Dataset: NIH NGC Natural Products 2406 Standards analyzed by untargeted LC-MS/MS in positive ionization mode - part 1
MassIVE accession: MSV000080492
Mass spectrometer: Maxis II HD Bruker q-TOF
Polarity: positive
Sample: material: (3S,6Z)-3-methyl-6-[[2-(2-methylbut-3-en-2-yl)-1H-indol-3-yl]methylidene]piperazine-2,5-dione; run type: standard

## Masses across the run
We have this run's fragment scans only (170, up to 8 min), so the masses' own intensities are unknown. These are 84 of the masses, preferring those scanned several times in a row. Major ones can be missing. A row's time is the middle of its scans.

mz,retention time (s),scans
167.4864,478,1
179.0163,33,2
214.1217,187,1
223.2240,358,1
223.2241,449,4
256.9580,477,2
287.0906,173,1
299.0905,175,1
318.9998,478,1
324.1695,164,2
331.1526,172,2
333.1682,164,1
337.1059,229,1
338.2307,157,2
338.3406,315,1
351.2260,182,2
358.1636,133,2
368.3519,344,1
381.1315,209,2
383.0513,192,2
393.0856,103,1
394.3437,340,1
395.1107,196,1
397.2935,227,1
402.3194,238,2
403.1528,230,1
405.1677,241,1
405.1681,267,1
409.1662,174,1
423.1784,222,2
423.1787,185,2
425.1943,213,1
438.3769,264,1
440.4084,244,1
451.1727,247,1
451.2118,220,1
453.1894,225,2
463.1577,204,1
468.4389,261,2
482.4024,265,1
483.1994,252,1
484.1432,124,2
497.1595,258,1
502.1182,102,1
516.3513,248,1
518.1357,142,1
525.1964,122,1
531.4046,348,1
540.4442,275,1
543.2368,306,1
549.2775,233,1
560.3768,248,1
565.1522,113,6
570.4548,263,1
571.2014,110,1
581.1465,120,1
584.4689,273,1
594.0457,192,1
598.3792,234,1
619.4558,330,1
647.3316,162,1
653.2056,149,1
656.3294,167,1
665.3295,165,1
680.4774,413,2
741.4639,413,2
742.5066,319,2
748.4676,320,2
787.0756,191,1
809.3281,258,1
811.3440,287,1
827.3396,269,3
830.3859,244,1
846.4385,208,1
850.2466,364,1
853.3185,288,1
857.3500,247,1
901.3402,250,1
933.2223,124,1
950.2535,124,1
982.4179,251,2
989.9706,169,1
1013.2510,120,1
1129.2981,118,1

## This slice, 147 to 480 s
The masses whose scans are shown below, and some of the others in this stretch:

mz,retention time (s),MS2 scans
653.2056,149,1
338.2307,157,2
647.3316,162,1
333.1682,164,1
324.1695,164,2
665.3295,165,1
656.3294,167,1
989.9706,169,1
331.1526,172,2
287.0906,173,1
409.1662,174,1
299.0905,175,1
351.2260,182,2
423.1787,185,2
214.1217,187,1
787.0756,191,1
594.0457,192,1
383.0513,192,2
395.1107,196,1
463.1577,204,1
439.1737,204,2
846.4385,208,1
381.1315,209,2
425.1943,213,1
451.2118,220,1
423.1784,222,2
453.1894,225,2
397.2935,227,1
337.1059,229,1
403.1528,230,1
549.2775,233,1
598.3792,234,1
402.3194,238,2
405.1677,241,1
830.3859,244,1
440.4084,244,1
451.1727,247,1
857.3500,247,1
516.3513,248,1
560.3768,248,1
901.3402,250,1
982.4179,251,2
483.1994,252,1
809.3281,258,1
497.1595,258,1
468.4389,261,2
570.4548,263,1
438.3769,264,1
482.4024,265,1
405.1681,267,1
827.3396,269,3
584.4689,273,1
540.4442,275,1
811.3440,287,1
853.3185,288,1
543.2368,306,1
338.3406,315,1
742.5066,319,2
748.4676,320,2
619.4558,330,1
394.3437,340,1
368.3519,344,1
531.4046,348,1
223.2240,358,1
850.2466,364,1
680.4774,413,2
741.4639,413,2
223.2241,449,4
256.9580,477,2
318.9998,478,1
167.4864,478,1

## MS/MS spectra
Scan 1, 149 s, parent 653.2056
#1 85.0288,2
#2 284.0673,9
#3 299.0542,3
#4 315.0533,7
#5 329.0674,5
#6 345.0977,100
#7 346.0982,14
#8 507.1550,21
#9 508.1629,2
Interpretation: Tentatively 3',4',5'-Trimethoxytricetin 7-[rhamnosyl-(1->6)-glucoside], COc1cc(-c2cc(=O)c3c(O)cc(OC4OC(COC5OC(C)C(O)C(O)C5O)C(O)C(O)C4O)cc3o2)cc(OC)c1OC or a related isomer (C30H36O16, [M+H]+).
Fragment ions: 345.0977: C18H17O7+ | 315.0533: C9H15O12+

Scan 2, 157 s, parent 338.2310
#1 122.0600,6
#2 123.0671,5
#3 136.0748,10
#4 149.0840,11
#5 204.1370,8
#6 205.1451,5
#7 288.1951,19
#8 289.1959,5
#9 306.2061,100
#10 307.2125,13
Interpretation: C19H32NO4+; most likely C19H31NO4 as [M+H]+. No structure assigned.
Fragment ions: 306.2061: C18H28NO3+ | 288.1951: C18H26NO2+ | 204.1370: C13H18NO+ | 136.0748: C8H10NO+ | 122.0600: C7H8NO+

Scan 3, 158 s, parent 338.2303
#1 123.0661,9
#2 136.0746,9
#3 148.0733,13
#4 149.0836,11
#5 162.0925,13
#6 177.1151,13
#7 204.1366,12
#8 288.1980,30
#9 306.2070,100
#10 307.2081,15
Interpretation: C19H32NO4+; most likely C19H31NO4 as [M+H]+. No structure assigned.
Fragment ions: 306.2070: C18H28NO3+ | 288.1980: C18H26NO2+ | 204.1366: C13H18NO+ | 162.0925: C10H12NO+ | 136.0746: C8H10NO+ | 123.0661: C4H11O4+

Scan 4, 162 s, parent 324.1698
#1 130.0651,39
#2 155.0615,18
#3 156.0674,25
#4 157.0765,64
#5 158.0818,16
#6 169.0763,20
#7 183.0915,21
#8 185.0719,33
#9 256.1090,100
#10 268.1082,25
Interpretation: [M+H]+ of C19H21N3O2, probably neoechinulin A, C=CC(C)(C)c1[nH]c2ccccc2c1C=C1NC(=O)C(C)NC1=O. Likely class: Carboxylic acids and derivatives.
Structure candidates for C19H21N3O2 [M+H]+, most likely first: neoechinulin A, C=CC(C)(C)c1[nH]c2ccccc2c1C=C1NC(=O)C(C)NC1=O (79%) | something else (21%)
Fragment ions: 268.1082: C15H14N3O2+ | 256.1090: C14H14N3O2+ (*c1[nH]c2ccccc2c1C=C1NC(=O)C(C)NC1=O) | 185.0719: C11H9N2O+ | 183.0915: C12H11N2+ | 169.0763: C11H9N2+ | 157.0765: C10H9N2+ | 155.0615: C10H7N2+ | 130.0651: C9H8N+ indolylmethyl (quinolinium)

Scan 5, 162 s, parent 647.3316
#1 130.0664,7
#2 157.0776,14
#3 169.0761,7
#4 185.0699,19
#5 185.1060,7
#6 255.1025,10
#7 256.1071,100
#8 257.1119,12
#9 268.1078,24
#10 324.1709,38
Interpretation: Comes out with scan 4, and together they fit one molecule, C19H21N3O2, as [M+H]+ there and [2M+H]+ here. So this ion is probably C38H43N6O4+.
Fragment ions: 268.1078: C15H14N3O2+ | 256.1071: C14H14N3O2+ | 255.1025: C16H15O3+ | 185.1060: C12H13N2+ | 185.0699: C11H9N2O+ | 169.0761: C11H9N2+ | 157.0776: C10H9N2+ | 130.0664: C9H8N+

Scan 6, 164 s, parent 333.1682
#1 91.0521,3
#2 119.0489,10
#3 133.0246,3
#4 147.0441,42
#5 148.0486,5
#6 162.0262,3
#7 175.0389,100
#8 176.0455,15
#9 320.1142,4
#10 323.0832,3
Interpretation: C19H25O5+; most likely C19H24O5 as [M+H]+. No structure assigned.
Fragment ions: 175.0389: C10H7O3+ | 147.0441: C9H7O2+ | 119.0489: C8H7O+

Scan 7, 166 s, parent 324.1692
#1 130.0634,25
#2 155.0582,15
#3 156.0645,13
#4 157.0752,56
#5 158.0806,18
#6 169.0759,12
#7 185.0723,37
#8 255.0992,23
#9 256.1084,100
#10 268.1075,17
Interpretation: [M+H]+ of C19H21N3O2, probably neoechinulin A, C=CC(C)(C)c1[nH]c2ccccc2c1C=C1NC(=O)C(C)NC1=O. Likely class: Carboxylic acids and derivatives.
Structure candidates for C19H21N3O2 [M+H]+, most likely first: neoechinulin A, C=CC(C)(C)c1[nH]c2ccccc2c1C=C1NC(=O)C(C)NC1=O (78%) | something else (22%)
Fragment ions: 268.1075: C15H14N3O2+ | 256.1084: C14H14N3O2+ (*c1[nH]c2ccccc2c1C=C1NC(=O)C(C)NC1=O) | 185.0723: C11H9N2O+ | 169.0759: C11H9N2+ | 157.0752: C10H9N2+ | 155.0582: C10H7N2+ | 130.0634: C9H8N+ indolylmethyl (quinolinium)

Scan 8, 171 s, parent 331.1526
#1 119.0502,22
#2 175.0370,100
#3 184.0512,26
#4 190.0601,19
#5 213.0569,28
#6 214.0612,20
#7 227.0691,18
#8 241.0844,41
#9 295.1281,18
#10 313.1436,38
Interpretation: Ion formula probably C19H23O5+.
Fragment ions: 313.1436: C19H21O4+ | 241.0844: C15H13O3+ | 227.0691: C14H11O3+ | 175.0370: C10H7O3+ | 119.0502: C8H7O+

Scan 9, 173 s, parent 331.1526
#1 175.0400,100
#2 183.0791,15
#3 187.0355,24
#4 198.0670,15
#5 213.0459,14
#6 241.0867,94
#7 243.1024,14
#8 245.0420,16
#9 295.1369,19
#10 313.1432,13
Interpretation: Ion formula probably C19H23O5+.
Structure candidates for C19H22O5 [M+H]+, most likely first: CC(=CCc1cc2ccc(=O)oc2cc1O)CC=CC(C)(C)OO (10%) | CC(C)=CC(=O)C(Cc1c(O)ccc2ccc(=O)oc12)C(C)(C)O (4%) | something else (86%)
Fragment ions: 313.1432: C19H21O4+ | 245.0420: C13H9O5+ | 243.1024: C15H15O3+ | 241.0867: C15H13O3+ | 183.0791: C13H11O+ | 175.0400: C10H7O3+

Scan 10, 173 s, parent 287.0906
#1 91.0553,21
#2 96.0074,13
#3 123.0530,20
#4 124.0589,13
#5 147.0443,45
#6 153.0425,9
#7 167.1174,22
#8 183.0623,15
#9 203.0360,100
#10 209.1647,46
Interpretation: C16H15O5+; most likely C16H14O5 as [M+H]+. No structure assigned. Much of the strong signal is not assigned to this ion.

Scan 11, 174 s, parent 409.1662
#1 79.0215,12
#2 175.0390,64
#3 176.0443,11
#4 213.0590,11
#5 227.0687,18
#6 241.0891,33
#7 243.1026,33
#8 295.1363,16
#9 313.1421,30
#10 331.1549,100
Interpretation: Ion formula probably C22H26NaO6+. A better scan would help confirm this.
Structure candidates for C22H26O6 [M+Na]+, most likely first: COc1cc(OC)c2c(c1CC(O)C(C)(C)O)OC(c1ccccc1)CC2=O (26%) | something else (74%)
Fragment ions: 243.1026: C15H15O3+ | 175.0390: C10H7O3+

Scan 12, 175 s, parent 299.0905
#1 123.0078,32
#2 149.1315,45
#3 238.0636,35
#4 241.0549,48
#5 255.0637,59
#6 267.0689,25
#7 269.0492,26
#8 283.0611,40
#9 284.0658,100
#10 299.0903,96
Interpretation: The ion is C17H15O5+.
Fragment ions: 299.0903: precursor | 283.0611: C16H11O5+ | 255.0637: C15H11O4+

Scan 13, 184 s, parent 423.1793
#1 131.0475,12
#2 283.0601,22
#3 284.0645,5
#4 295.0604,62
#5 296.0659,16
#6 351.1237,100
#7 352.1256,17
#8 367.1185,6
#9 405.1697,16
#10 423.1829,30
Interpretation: C25H27O6+; most likely C25H26O6 as [M+H]+. No structure assigned.
Fragment ions: 423.1829: precursor | 405.1697: C25H25O5+ | 367.1185: C21H19O6+ | 351.1237: C21H19O5+ | 295.0604: C17H11O5+ | 283.0601: C16H11O5+ | 131.0475: C9H7O+

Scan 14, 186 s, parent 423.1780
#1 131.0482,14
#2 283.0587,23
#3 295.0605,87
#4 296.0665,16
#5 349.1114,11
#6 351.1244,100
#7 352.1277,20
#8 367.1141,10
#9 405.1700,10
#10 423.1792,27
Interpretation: C25H27O6+; most likely C25H26O6 as [M+H]+. No structure assigned.
Fragment ions: 423.1792: precursor | 405.1700: C25H25O5+ | 367.1141: C21H19O6+ | 351.1244: C21H19O5+ | 295.0605: C17H11O5+ | 283.0587: C16H11O5+ | 131.0482: C9H7O+

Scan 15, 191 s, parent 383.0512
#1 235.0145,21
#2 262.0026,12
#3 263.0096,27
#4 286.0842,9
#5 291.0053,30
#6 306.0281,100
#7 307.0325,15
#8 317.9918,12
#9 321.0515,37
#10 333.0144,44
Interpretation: Tentatively Isodihydromaldoxin, COC(=O)c1cc(O)cc(OC)c1Oc1cc(C)c(Cl)c(O)c1C(=O)O or a related isomer (C17H15ClO8, [M+H]+).
Fragment ions: 333.0144: C16H10ClO6+ | 321.0515: C16H14ClO5+ | 291.0053: C14H8ClO5+ | 263.0096: C13H8ClO4+ | 235.0145: C12H8ClO3+

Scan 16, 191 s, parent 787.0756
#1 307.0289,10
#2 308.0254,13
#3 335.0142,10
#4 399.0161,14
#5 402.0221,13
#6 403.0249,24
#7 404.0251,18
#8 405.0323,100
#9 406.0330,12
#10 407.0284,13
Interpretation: Appears at about the same time as scan 15, and together they fit one molecule, C17H15ClO8, as [M+H]+ there and [2M+Na]+ here. So this ion is probably C34H30Cl2NaO16+.

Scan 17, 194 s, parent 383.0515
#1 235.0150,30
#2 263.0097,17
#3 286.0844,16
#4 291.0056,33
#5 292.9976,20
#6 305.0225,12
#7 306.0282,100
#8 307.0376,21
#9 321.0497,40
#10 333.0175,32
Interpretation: Tentatively Isodihydromaldoxin, COC(=O)c1cc(O)cc(OC)c1Oc1cc(C)c(Cl)c(O)c1C(=O)O or a related isomer (C17H15ClO8, [M+H]+).
Fragment ions: 333.0175: C16H10ClO6+ | 321.0497: C16H14ClO5+ | 307.0376: C15H12ClO5+ | 305.0225: C15H10ClO5+ | 291.0056: C14H8ClO5+ | 263.0097: C13H8ClO4+ | 235.0150: C12H8ClO3+

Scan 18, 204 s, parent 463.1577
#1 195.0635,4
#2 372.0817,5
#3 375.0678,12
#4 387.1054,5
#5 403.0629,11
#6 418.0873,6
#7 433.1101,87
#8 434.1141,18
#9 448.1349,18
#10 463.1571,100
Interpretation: C23H27O10+; most likely C23H26O10 as [M+H]+. No structure assigned.
Structure candidates for C23H26O10 [M+H]+, most likely first: Exoticin, COc1cc(-c2oc3c(OC)c(OC)c(OC)c(OC)c3c(=O)c2OC)cc(OC)c1OC (13%) | Purpurascenin, COc1cc(OC)c(-c2oc3c(OC)c(OC)c(OC)c(OC)c3c(=O)c2OC)cc1OC (5%) | something else (82%)
Fragment ions: 463.1571: precursor | 433.1101: C21H21O10+ | 387.1054: C20H19O8+ | 375.0678: C18H15O9+ | 195.0635: C10H11O4+

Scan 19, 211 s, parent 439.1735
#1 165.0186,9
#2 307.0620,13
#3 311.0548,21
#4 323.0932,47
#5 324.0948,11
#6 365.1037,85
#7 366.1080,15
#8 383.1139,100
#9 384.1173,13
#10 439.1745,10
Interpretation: C25H27O7+; most likely C25H26O7 as [M+H]+. No structure assigned.
Fragment ions: 439.1745: precursor | 383.1139: C21H19O7+ | 365.1037: C21H17O6+ | 323.0932: C19H15O5+ | 311.0548: C17H11O6+ | 307.0620: C18H11O5+ | 165.0186: C8H5O4+

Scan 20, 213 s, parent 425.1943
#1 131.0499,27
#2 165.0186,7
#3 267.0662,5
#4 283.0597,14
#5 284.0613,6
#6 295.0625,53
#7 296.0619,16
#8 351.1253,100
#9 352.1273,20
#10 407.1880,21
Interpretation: C25H29O6+; most likely C25H28O6 as [M+H]+. No structure assigned.
Structure candidates for C25H28O6 [M+H]+, most likely first: CC(C)=CCc1cc(-c2coc3c(CCC(C)(C)O)c(O)cc(O)c3c2=O)ccc1O (in silico) (10%) | CC(C)=CCc1c(O)cc2occ(-c3ccc(O)c(CCC(C)(C)O)c3)c(=O)c2c1O (3%) | CC(C)=CCc1c(O)cc(O)c2c(=O)c(-c3ccc(O)c(CCC(C)(C)O)c3)coc12 (in silico) (3%) | something else (84%)
Fragment ions: 407.1880: C25H27O5+ | 351.1253: C21H19O5+ | 295.0625: C17H11O5+ | 283.0597: C16H11O5+ | 267.0662: C16H11O4+ | 165.0186: C8H5O4+ | 131.0499: C9H7O+

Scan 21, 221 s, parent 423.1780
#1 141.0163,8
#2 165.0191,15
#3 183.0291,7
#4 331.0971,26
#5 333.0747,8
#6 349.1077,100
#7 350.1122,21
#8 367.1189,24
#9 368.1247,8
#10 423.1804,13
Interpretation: Ion formula probably C25H27O6+. A better scan would help confirm this.
Fragment ions: 423.1804: precursor | 367.1189: C21H19O6+ | 349.1077: C21H17O5+ | 183.0291: C8H7O5+ | 165.0191: C8H5O4+ | 141.0163: C6H5O4+

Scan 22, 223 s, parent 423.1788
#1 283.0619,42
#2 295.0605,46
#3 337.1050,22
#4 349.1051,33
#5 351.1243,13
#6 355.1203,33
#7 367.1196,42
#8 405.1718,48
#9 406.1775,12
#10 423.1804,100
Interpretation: C25H27O6+; most likely C25H26O6 as [M+H]+. No structure assigned.
Fragment ions: 423.1804: precursor | 405.1718: C25H25O5+ | 367.1196: C21H19O6+ | 355.1203: C20H19O6+ | 351.1243: C21H19O5+ | 349.1051: C21H17O5+ | 337.1050: C20H17O5+ | 295.0605: C17H11O5+ | 283.0619: C16H11O5+

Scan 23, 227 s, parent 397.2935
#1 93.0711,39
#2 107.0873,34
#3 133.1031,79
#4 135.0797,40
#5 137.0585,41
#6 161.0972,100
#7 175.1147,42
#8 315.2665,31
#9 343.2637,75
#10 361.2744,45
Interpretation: Tentatively Radiclonic acid, CCC(C)CC(C)CC(CO)CC(C)C=C(C)C=C(CC(C)C(=O)O)C(=O)O or a related isomer (C23H40O5, [M+H]+).
Structure candidates for C23H40O5 [M+H]+, most likely first: Radiclonic acid, CCC(C)CC(C)CC(CO)CC(C)C=C(C)C=C(CC(C)C(=O)O)C(=O)O (47%) | something else (53%)
Fragment ions: 361.2744: C23H37O3+ | 343.2637: C23H35O2+ | 315.2665: C22H35O+ | 161.0972: C11H13O+ | 137.0585: C8H9O2+ | 135.0797: C9H11O+ | 93.0711: C7H9+

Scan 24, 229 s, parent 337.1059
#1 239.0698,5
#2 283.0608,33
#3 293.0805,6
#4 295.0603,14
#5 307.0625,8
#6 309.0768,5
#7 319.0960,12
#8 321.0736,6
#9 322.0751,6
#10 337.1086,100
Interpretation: Tentatively Alpinumisoflavone, CC1(C)C=Cc2c(cc3occ(-c4ccc(O)cc4)c(=O)c3c2O)O1 or a related isomer (C20H16O5, [M+H]+).
Structure candidates, most likely first: Alpinumisoflavone, CC1(C)C=Cc2c(cc3occ(-c4ccc(O)cc4)c(=O)c3c2O)O1 as [M+H]+ (41%) | CCC1C=Cc2c(cc3occ(-c4ccc(O)cc4)c(=O)c3c2O)O1 as [M+H]+ (4%) | erythrinin c, CC(C)(O)C1Cc2c(cc3occ(-c4ccc(O)cc4)c(=O)c3c2O)O1 as [M+H-H2O]+ (3%) | Carpachromene, CC1(C)C=Cc2c(cc3oc(-c4ccc(O)cc4)cc(=O)c3c2O)O1 as [M+H]+ (3%) | something else (49%)
Fragment ions: 337.1086: precursor | 321.0736: C19H13O5+ | 319.0960: C20H15O4+ | 309.0768: C18H13O5+ | 307.0625: C18H11O5+ | 295.0603: C17H11O5+ | 293.0805: C18H13O4+ | 283.0608: C16H11O5+ | 239.0698: C15H11O3+

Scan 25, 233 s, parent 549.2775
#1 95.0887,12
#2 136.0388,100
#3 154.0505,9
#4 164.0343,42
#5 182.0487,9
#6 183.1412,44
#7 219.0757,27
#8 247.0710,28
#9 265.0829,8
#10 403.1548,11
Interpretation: Tentatively Antimycin A, CCCCCCC1C(=O)OC(C)C(NC(=O)c2cccc(NC=O)c2O)C(=O)OC(C)C1OC(=O)CC(C)C (C28H40N2O9, [M+H]+).
Structure candidates for C28H40N2O9 [M+H]+, most likely first: Antimycin A, CCCCCCC1C(=O)OC(C)C(NC(=O)c2cccc(NC=O)c2O)C(=O)OC(C)C1OC(=O)CC(C)C (59%) | Antimycin A1a, CCCCCCC1C(=O)OC(C)C(NC(=O)c2cccc(NC=O)c2O)C(=O)OC(C)C1OC(=O)C(C)CC (15%) | something else (26%)
Fragment ions: 403.1548: C25H23O5+ | 247.0710: C12H11N2O4+ | 219.0757: C11H11N2O3+ | 164.0343: C8H6NO3+ | 154.0505: C7H8NO3+ | 136.0388: C7H6NO2+

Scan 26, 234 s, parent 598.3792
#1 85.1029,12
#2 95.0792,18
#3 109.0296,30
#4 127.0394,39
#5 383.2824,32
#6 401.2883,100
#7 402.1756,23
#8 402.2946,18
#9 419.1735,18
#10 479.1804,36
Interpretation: Ion formula probably C28H56NO12+.
Structure candidates for C28H52O12 [M+NH4]+, most likely first: CCCCCCCCCCCCCCCC(=O)OCC1OC(OC2(CO)OC(CO)C(O)C2O)C(O)C(O)C1O (16%) | CCCCCCCCCCCCCCCC(=O)OCC1OC(CO)(OC2OC(CO)C(O)C(O)C2O)C(O)C1O (11%) | alpha,alpha'-Trehalose 6-palmitate, CCCCCCCCCCCCCCCC(=O)OCC1OC(OC2OC(CO)C(O)C(O)C2O)C(O)C(O)C1O (11%) | 2-O-hexadecanoyl-alpha,alpha-trehalose, CCCCCCCCCCCCCCCC(=O)OC1C(OC2OC(CO)C(O)C(O)C2O)OC(CO)C(O)C1O (3%) | CCCCCCCCCCCCCCCC(=O)OC1C(O)C(CO)OC(OC2OC(CO)C(O)C(O)C2O)C1O (3%) | something else (56%)
Fragment ions: 401.2883: C22H41O6+ | 127.0394: C6H7O3+ | 109.0296: C6H5O2+ | 85.1029: C6H13+

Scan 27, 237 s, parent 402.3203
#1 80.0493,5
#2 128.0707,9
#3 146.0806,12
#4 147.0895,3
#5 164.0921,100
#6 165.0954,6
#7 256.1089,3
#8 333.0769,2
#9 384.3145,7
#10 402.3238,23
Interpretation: Ion formula probably C22H44NO5+.
Structure candidates for C22H43NO5 [M+H]+, most likely first: CCCCCCCCCCCCCCCC(=O)NC1COC(CO)C(O)C1O (10%) | CCCCCCCCCCCCCCCC(=O)N1CC(O)C(O)C(O)C1CO (in silico) (3%) | something else (87%)
Fragment ions: 402.3238: precursor | 384.3145: C22H42NO4+ | 164.0921: C6H14NO4+ | 146.0806: C6H12NO3+ | 128.0707: C6H10NO2+ | 80.0493: C5H6N+

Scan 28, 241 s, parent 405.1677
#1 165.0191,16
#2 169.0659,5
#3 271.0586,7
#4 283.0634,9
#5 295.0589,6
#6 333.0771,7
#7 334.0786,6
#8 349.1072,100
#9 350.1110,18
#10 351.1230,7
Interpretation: C25H25O5+; most likely C25H24O5 as [M+H]+. No structure assigned.
Structure candidates for C25H24O5 [M+H]+, most likely first: osajin, CC(C)=CCc1c2c(c3occ(-c4ccc(O)cc4)c(=O)c3c1O)C=CC(C)(C)O2 (21%) | Isochandalone, CC(C)=CCc1c(O)cc2occ(-c3ccc4c(c3)C=CC(C)(C)O4)c(=O)c2c1O (7%) | ulexone A, CC(C)=CCc1c(O)cc(O)c2c(=O)c(-c3ccc4c(c3)C=CC(C)(C)O4)coc12 (4%) | something else (68%)
Fragment ions: 351.1230: C21H19O5+ | 349.1072: C21H17O5+ | 333.0771: C20H13O5+ | 295.0589: C17H11O5+ | 271.0586: C15H11O5+ | 169.0659: C12H9O+ | 165.0191: C8H5O4+

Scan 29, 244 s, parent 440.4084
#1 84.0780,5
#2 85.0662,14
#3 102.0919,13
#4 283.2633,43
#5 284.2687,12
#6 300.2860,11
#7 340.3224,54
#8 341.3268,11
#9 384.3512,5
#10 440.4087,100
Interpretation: C27H54NO3+; most likely C27H53NO3 as [M+H]+. No structure assigned.
Structure candidates for C27H53NO3 [M+H]+, most likely first: CCCCCCCCCCCCCCCC(=O)OCCN1C(C)(C)CC(O)CC1(C)C (in silico) (20%) | something else (80%)
Fragment ions: 440.4087: precursor | 340.3224: C21H42NO2+ | 300.2860: C18H38NO2+ | 283.2633: C18H35O2+ | 102.0919: C5H12NO+ | 85.0662: C5H9O+

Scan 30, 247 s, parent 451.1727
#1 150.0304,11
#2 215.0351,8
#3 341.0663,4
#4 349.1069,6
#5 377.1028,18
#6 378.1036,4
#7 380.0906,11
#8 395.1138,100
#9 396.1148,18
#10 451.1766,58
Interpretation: C26H27O7+; most likely C26H26O7 as [M+H]+. No structure assigned. Likely class: Isoflavonoids.
Fragment ions: 451.1766: precursor | 395.1138: C22H19O7+ | 377.1028: C22H17O6+ | 349.1069: C21H17O5+ | 215.0351: C12H7O4+

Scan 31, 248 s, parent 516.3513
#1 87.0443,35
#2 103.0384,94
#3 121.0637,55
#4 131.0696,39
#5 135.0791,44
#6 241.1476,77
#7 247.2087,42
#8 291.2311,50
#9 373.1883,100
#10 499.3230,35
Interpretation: The ion is C27H50NO8+.
Fragment ions: 499.3230: C27H47O8+ | 373.1883: C18H29O8+ | 291.2311: C19H31O2+ | 135.0791: C9H11O+ | 131.0696: C6H11O3+ | 121.0637: C8H9O+ | 103.0384: C4H7O3+ | 87.0443: C4H7O2+

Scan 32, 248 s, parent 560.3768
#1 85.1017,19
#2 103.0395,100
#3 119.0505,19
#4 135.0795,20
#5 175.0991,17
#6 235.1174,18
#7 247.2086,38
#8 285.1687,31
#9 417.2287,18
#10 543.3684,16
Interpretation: Tentatively CCCCCCCCCc1ccc(OCCOCCOCCOCCOCCOCCOCC(=O)O)cc1 or a related isomer (C29H50O9, [M+NH4]+). A better scan would help confirm this.
Structure candidates for C29H50O9 [M+NH4]+, most likely first: CCCCCCCCCc1ccc(OCCOCCOCCOCCOCCOCCOCC(=O)O)cc1 (21%) | CCC(C)CCC(CC)c1ccc(OCCOCCOCCOCCOCCOCCOCC(=O)O)cc1 (8%) | something else (71%)
Fragment ions: 285.1687: C15H25O5+ | 235.1174: C10H19O6+ | 135.0795: C9H11O+ | 119.0505: C8H7O+ | 103.0395: C4H7O3+ | 85.1017: C6H13+

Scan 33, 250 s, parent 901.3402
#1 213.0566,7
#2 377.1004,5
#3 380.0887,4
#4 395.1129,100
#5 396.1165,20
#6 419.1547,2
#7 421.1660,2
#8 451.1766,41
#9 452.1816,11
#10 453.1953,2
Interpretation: Elutes with scan 30, and together they fit one molecule, C26H26O7, as [M+H]+ there and [2M+H]+ here. The ion is then C52H53O14+.
Fragment ions: 395.1129: C22H19O7+ | 377.1004: C22H17O6+ | 213.0566: C13H9O3+

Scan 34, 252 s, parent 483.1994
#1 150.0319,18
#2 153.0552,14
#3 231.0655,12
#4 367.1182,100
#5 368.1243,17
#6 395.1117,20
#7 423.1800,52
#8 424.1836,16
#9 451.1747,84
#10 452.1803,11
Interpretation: Ion formula probably C27H31O8+.
Fragment ions: 451.1747: C26H27O7+ | 423.1800: C25H27O6+ | 395.1117: C22H19O7+ | 367.1182: C21H19O6+ | 231.0655: C13H11O4+ | 153.0552: C8H9O3+

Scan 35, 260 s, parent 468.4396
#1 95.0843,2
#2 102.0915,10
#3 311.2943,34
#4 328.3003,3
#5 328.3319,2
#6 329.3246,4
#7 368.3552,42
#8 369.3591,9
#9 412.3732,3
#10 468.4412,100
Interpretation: Tentatively CCCCCCCCCCCCCCCCCC(=O)OCCN1C(C)(C)CC(O)CC1(C)C or a related isomer (C29H57NO3, [M+H]+).
Fragment ions: 468.4412: precursor | 412.3732: C25H50NO3+ | 368.3552: C23H46NO2+ | 311.2943: C20H39O2+ | 102.0915: C5H12NO+ | 95.0843: C7H11+

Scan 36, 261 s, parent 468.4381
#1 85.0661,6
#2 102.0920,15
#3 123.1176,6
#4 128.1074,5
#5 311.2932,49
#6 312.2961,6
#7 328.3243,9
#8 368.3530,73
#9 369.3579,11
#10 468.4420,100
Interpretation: Tentatively CCCCCCCCCCCCCCCCCC(=O)OCCN1C(C)(C)CC(O)CC1(C)C or a related isomer (C29H57NO3, [M+H]+).
Fragment ions: 468.4420: precursor | 368.3530: C23H46NO2+ | 328.3243: C20H42NO2+ | 311.2932: C20H39O2+ | 128.1074: C7H14NO+ | 123.1176: C9H15+ | 102.0920: C5H12NO+ | 85.0661: C5H9O+

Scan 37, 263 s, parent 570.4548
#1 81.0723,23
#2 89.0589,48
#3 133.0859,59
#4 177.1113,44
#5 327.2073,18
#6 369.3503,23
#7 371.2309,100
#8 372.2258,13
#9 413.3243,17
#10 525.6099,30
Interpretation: C29H64NO9+; most likely C29H60O9 as [M+NH4]+. No structure assigned. A better scan would help confirm this.
Structure candidates for C29H60O9 [M+NH4]+, most likely first: CCCCCCCCCCCC(C)OCCOCCOCCOCCOCCOCCOCCOCCO (21%) | CCCCCCCCCCCCCOCCOCCOCCOCCOCCOCCOCCOCCO (11%) | CCCCCCCCCCC(CC)OCCOCCOCCOCCOCCOCCOCCOCCO (in silico) (3%) | CCCCCCC(CCCCCC)OCCOCCOCCOCCOCCOCCOCCOCCO (in silico) (3%) | something else (62%)
Fragment ions: 372.2258: C15H34NO9+ | 371.2309: C16H35O9+ | 177.1113: C8H17O4+ | 133.0859: C6H13O3+ | 89.0589: C4H9O2+

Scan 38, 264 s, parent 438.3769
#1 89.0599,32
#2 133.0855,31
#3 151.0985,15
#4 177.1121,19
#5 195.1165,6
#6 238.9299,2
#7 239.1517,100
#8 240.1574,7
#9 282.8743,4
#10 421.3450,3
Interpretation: C23H52NO6+; most likely C23H48O6 as [M+NH4]+. No structure assigned.

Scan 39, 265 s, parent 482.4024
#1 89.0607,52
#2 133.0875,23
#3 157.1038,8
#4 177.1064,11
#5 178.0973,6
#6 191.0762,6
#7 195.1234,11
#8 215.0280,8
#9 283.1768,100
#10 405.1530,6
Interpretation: The ion is C25H56NO7+.
Fragment ions: 283.1768: C12H27O7+ | 195.1234: C8H19O5+

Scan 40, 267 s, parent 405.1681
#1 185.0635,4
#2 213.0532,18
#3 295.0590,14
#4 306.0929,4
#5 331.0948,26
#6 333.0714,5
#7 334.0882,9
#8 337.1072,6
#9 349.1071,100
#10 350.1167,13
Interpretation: Likely osajin, CC(C)=CCc1c2c(c3occ(-c4ccc(O)cc4)c(=O)c3c1O)C=CC(C)(C)O2 or a close isomer (C25H24O5, [M+H]+).
Structure candidates for C25H24O5 [M+H]+, most likely first: osajin, CC(C)=CCc1c2c(c3occ(-c4ccc(O)cc4)c(=O)c3c1O)C=CC(C)(C)O2 (44%) | Warangalone, CC(C)=CCc1c2c(c(O)c3c(=O)c(-c4ccc(O)cc4)coc13)C=CC(C)(C)O2 (3%) | something else (53%)
Fragment ions: 349.1071: C21H17O5+ | 337.1072: C20H17O5+ | 333.0714: C20H13O5+ | 331.0948: C21H15O4+ | 295.0590: C17H11O5+ | 213.0532: C13H9O3+

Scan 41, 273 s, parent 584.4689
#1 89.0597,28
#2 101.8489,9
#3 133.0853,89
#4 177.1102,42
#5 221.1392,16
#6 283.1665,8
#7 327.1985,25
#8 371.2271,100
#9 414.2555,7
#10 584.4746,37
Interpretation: Tentatively CCCCCCCCCCCCCCOCCOCCOCCOCCOCCOCCOCCOCCO or a related isomer (C30H62O9, [M+NH4]+).
Fragment ions: 584.4746: precursor | 371.2271: C16H35O9+ | 327.1985: C14H31O8+ | 221.1392: C10H21O5+ | 177.1102: C8H17O4+ | 133.0853: C6H13O3+ | 89.0597: C4H9O2+

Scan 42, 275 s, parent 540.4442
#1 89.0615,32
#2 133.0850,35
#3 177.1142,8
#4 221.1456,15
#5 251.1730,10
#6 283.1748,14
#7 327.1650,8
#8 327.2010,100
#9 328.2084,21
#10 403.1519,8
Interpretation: C28H62NO8+; most likely C28H58O8 as [M+NH4]+. No structure assigned.
Structure candidates for C28H58O8 [M+NH4]+, most likely first: CCCCCCCCCCCCCCOCCOCCOCCOCCOCCOCCOCCO (46%) | CCCCCCCCCCCCC(C)OCCOCCOCCOCCOCCOCCOCCO (in silico) (3%) | something else (51%)
Fragment ions: 327.2010: C14H31O8+ | 283.1748: C12H27O7+

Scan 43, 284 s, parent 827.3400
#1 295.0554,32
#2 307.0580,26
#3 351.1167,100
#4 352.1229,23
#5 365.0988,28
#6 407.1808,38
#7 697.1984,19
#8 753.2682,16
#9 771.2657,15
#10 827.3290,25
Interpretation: Ion formula probably C50H51O11+.
Structure candidates for C50H50O11 [M+H]+, most likely first: Lespecyrtin H2, CC(C)=CCC1=C(O)C(C(=O)c2c(-c3cc(CC=C(C)C)c(O)cc3O)oc3c(CC=C(C)C)c(O)c(O)cc23)=CC2c3c(c4cc(CC=C(C)C)c(O)cc4oc3=O)OC12 (41%) | something else (59%)
Fragment ions: 753.2682: C46H41O10+ | 697.1984: C42H33O10+ | 351.1167: C28H15+ | 307.0580: C18H11O5+

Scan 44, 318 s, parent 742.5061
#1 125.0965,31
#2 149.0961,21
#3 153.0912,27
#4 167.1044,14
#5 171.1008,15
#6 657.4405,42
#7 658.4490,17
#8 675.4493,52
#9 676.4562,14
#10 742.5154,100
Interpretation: Ion formula probably C40H72NO11+. A better scan would help confirm this.
Fragment ions: 742.5154: precursor | 676.4562: C35H66NO11+ | 675.4493: C39H63O9+ | 658.4490: C35H64NO10+ | 657.4405: C39H61O8+ | 171.1008: C9H15O3+ | 167.1044: C10H15O2+ | 153.0912: C9H13O2+ | 149.0961: C10H13O+ | 125.0965: C8H13O+

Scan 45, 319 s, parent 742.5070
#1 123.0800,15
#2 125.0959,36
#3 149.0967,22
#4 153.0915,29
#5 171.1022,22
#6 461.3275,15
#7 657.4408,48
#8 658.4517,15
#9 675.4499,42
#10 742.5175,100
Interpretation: Ion formula probably C40H72NO11+. A better scan would help confirm this.
Fragment ions: 742.5175: precursor | 675.4499: C39H63O9+ | 658.4517: C35H64NO10+ | 657.4408: C39H61O8+ | 461.3275: C28H45O5+ | 171.1022: C9H15O3+ | 153.0915: C9H13O2+ | 149.0967: C10H13O+ | 125.0959: C8H13O+ | 123.0800: C8H11O+

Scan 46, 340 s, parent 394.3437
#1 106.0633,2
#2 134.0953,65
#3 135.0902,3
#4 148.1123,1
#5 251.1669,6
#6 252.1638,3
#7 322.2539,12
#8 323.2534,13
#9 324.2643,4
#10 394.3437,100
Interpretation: Tentatively DODPA, CC(C)(C)CC(C)(C)c1ccc(Nc2ccc(C(C)(C)CC(C)(C)C)cc2)cc1 (C28H43N, [M+H]+). Likely class: Benzene and substituted derivatives.
Structure candidates for C28H43N [M+H]+, most likely first: DODPA, CC(C)(C)CC(C)(C)c1ccc(Nc2ccc(C(C)(C)CC(C)(C)C)cc2)cc1 (68%) | CCCCCC(C)(C)c1ccc(Nc2ccc(C(C)(C)CCCCC)cc2)cc1 (12%) | CCC(C)(C)C(C)(C)c1ccc(Nc2ccc(C(C)(C)C(C)(C)CC)cc2)cc1 (4%) | something else (16%)
Fragment ions: 394.3437: precursor | 324.2643: C23H34N+ | 322.2539: C23H32N+ | 134.0953: C9H12N+

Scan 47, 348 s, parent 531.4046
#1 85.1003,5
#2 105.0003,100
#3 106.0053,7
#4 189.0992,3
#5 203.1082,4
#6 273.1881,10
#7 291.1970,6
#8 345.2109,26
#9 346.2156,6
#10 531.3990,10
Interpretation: C30H59O5S+; most likely C30H58O5S as [M+H]+. No structure assigned.
Structure candidates for C30H58O5S [M+H]+, most likely first: Didodecyl 3,3'-sulphinylbispropionate, CCCCCCCCCCCCOC(=O)CC[S+]([O-])CCC(=O)OCCCCCCCCCCCC (44%) | CCCCCCCCCCCCOC(=O)CCSCCC(=O)OCCCCCCC(O)CCCCC (4%) | CCCCCCCCCCCCOC(=O)CCSCC(O)C(=O)OCCCCCCCCCCCC (3%) | CCCCCCCCCCCCOC(=O)CCSCCC(=O)OCCCCCCCCCCCCO (in silico) (3%) | something else (46%)
Fragment ions: 345.2109: C18H33O4S+ | 273.1881: C15H29O2S+ | 105.0003: C3H5O2S+ | 85.1003: C6H13+

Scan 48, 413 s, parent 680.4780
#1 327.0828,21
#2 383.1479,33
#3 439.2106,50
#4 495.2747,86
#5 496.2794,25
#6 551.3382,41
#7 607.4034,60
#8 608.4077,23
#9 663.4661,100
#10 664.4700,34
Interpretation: Ion formula probably C42H67NO4P+. A better scan would help confirm this. Much of the strong signal is not assigned to this ion.

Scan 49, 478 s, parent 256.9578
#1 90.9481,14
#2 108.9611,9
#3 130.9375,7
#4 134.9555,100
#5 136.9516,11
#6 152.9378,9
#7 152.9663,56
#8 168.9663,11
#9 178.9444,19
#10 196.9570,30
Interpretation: Reads as inorganic or metal-containing ion.

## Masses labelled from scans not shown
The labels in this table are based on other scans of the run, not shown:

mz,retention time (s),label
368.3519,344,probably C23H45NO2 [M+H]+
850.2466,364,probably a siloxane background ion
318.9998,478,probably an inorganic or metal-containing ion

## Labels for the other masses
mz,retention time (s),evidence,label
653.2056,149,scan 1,"tentatively 3',4',5'-Trimethoxytricetin 7-[rhamnosyl-(1->6)-glucoside] or an isomer, C30H36O16 [M+H]+"
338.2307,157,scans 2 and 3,probably C19H31NO4 [M+H]+
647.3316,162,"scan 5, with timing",probably [2M+H]+ of the molecule that gives 324.1695 (likely neoechinulin A)
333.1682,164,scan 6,probably C19H24O5 [M+H]+
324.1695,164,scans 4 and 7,"likely neoechinulin A, C19H21N3O2 [M+H]+"
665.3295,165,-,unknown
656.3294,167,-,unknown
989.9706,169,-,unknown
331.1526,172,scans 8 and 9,tentatively C19H23O5+
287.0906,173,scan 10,probably C16H14O5 [M+H]+ (the spectrum may be mixed)
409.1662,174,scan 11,tentatively C22H26NaO6+
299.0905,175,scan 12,C17H15O5+
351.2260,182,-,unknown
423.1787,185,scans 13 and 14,probably C25H26O6 [M+H]+
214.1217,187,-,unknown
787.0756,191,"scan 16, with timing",probably [2M+Na]+ of the molecule that gives 383.0513 (tentatively Isodihydromaldoxin or an isomer)
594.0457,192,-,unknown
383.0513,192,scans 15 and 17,"tentatively Isodihydromaldoxin or an isomer, C17H15ClO8 [M+H]+"
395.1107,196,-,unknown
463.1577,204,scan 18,probably C23H26O10 [M+H]+
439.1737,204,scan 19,probably C25H26O7 [M+H]+
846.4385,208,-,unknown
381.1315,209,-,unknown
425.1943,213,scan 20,probably C25H28O6 [M+H]+
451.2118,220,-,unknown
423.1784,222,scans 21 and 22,probably C25H26O6 [M+H]+
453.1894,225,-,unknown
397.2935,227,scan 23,"tentatively Radiclonic acid or an isomer, C23H40O5 [M+H]+"
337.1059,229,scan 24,"tentatively Alpinumisoflavone or an isomer, C20H16O5 [M+H]+"
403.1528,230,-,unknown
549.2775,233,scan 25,"tentatively Antimycin A, C28H40N2O9 [M+H]+"
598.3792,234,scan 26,tentatively C28H56NO12+
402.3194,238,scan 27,tentatively C22H44NO5+
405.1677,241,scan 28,probably C25H24O5 [M+H]+
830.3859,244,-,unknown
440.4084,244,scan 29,probably C27H53NO3 [M+H]+
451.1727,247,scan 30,probably C26H26O7 [M+H]+
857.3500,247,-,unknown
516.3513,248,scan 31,C27H50NO8+
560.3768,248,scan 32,"tentatively CCCCCCCCCc1ccc(OCCOCCOCCOCCOCCOCCOCC(=O)O)cc1 or an isomer, C29H50O9 [M+NH4]+, usually a lab contaminant"
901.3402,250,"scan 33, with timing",probably [2M+H]+ of the molecule that gives 451.1727 (C26H26O7)
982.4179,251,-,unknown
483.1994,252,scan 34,tentatively C27H31O8+
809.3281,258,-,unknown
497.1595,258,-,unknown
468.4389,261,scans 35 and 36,"tentatively CCCCCCCCCCCCCCCCCC(=O)OCCN1C(C)(C)CC(O)CC1(C)C or an isomer, C29H57NO3 [M+H]+, usually a lab contaminant"
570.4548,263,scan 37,probably C29H60O9 [M+NH4]+
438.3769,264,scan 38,probably C23H48O6 [M+NH4]+
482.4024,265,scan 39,C25H56NO7+
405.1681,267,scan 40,"likely osajin or an isomer, C25H24O5 [M+H]+"
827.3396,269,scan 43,tentatively C50H51O11+
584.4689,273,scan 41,"tentatively CCCCCCCCCCCCCCOCCOCCOCCOCCOCCOCCOCCOCCO or an isomer, C30H62O9 [M+NH4]+, usually a lab contaminant"
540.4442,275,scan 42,probably C28H58O8 [M+NH4]+
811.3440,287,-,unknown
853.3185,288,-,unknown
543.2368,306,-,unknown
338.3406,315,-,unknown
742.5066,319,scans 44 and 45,tentatively C40H72NO11+
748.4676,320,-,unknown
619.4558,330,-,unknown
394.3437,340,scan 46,"tentatively DODPA, C28H43N [M+H]+, usually a lab contaminant"
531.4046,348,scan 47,probably C30H58O5S [M+H]+
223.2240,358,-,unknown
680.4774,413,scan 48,tentatively C42H67NO4P+ (the spectrum may be mixed)
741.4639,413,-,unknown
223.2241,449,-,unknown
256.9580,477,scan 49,probably an inorganic or metal-containing ion
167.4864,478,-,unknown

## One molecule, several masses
- At 164 s, 2 masses probably come from one molecule, likely neoechinulin A (C19H21N3O2): 324.1695 [M+H]+ and 647.3316 [2M+H]+.
- At 192 s, 2 masses probably come from one molecule, tentatively Isodihydromaldoxin or an isomer (C17H15ClO8): 383.0513 [M+H]+ and 787.0756 [2M+Na]+.
- At 247 s, 2 masses probably come from one molecule, C26H26O7: 451.1727 [M+H]+ and 901.3402 [2M+H]+.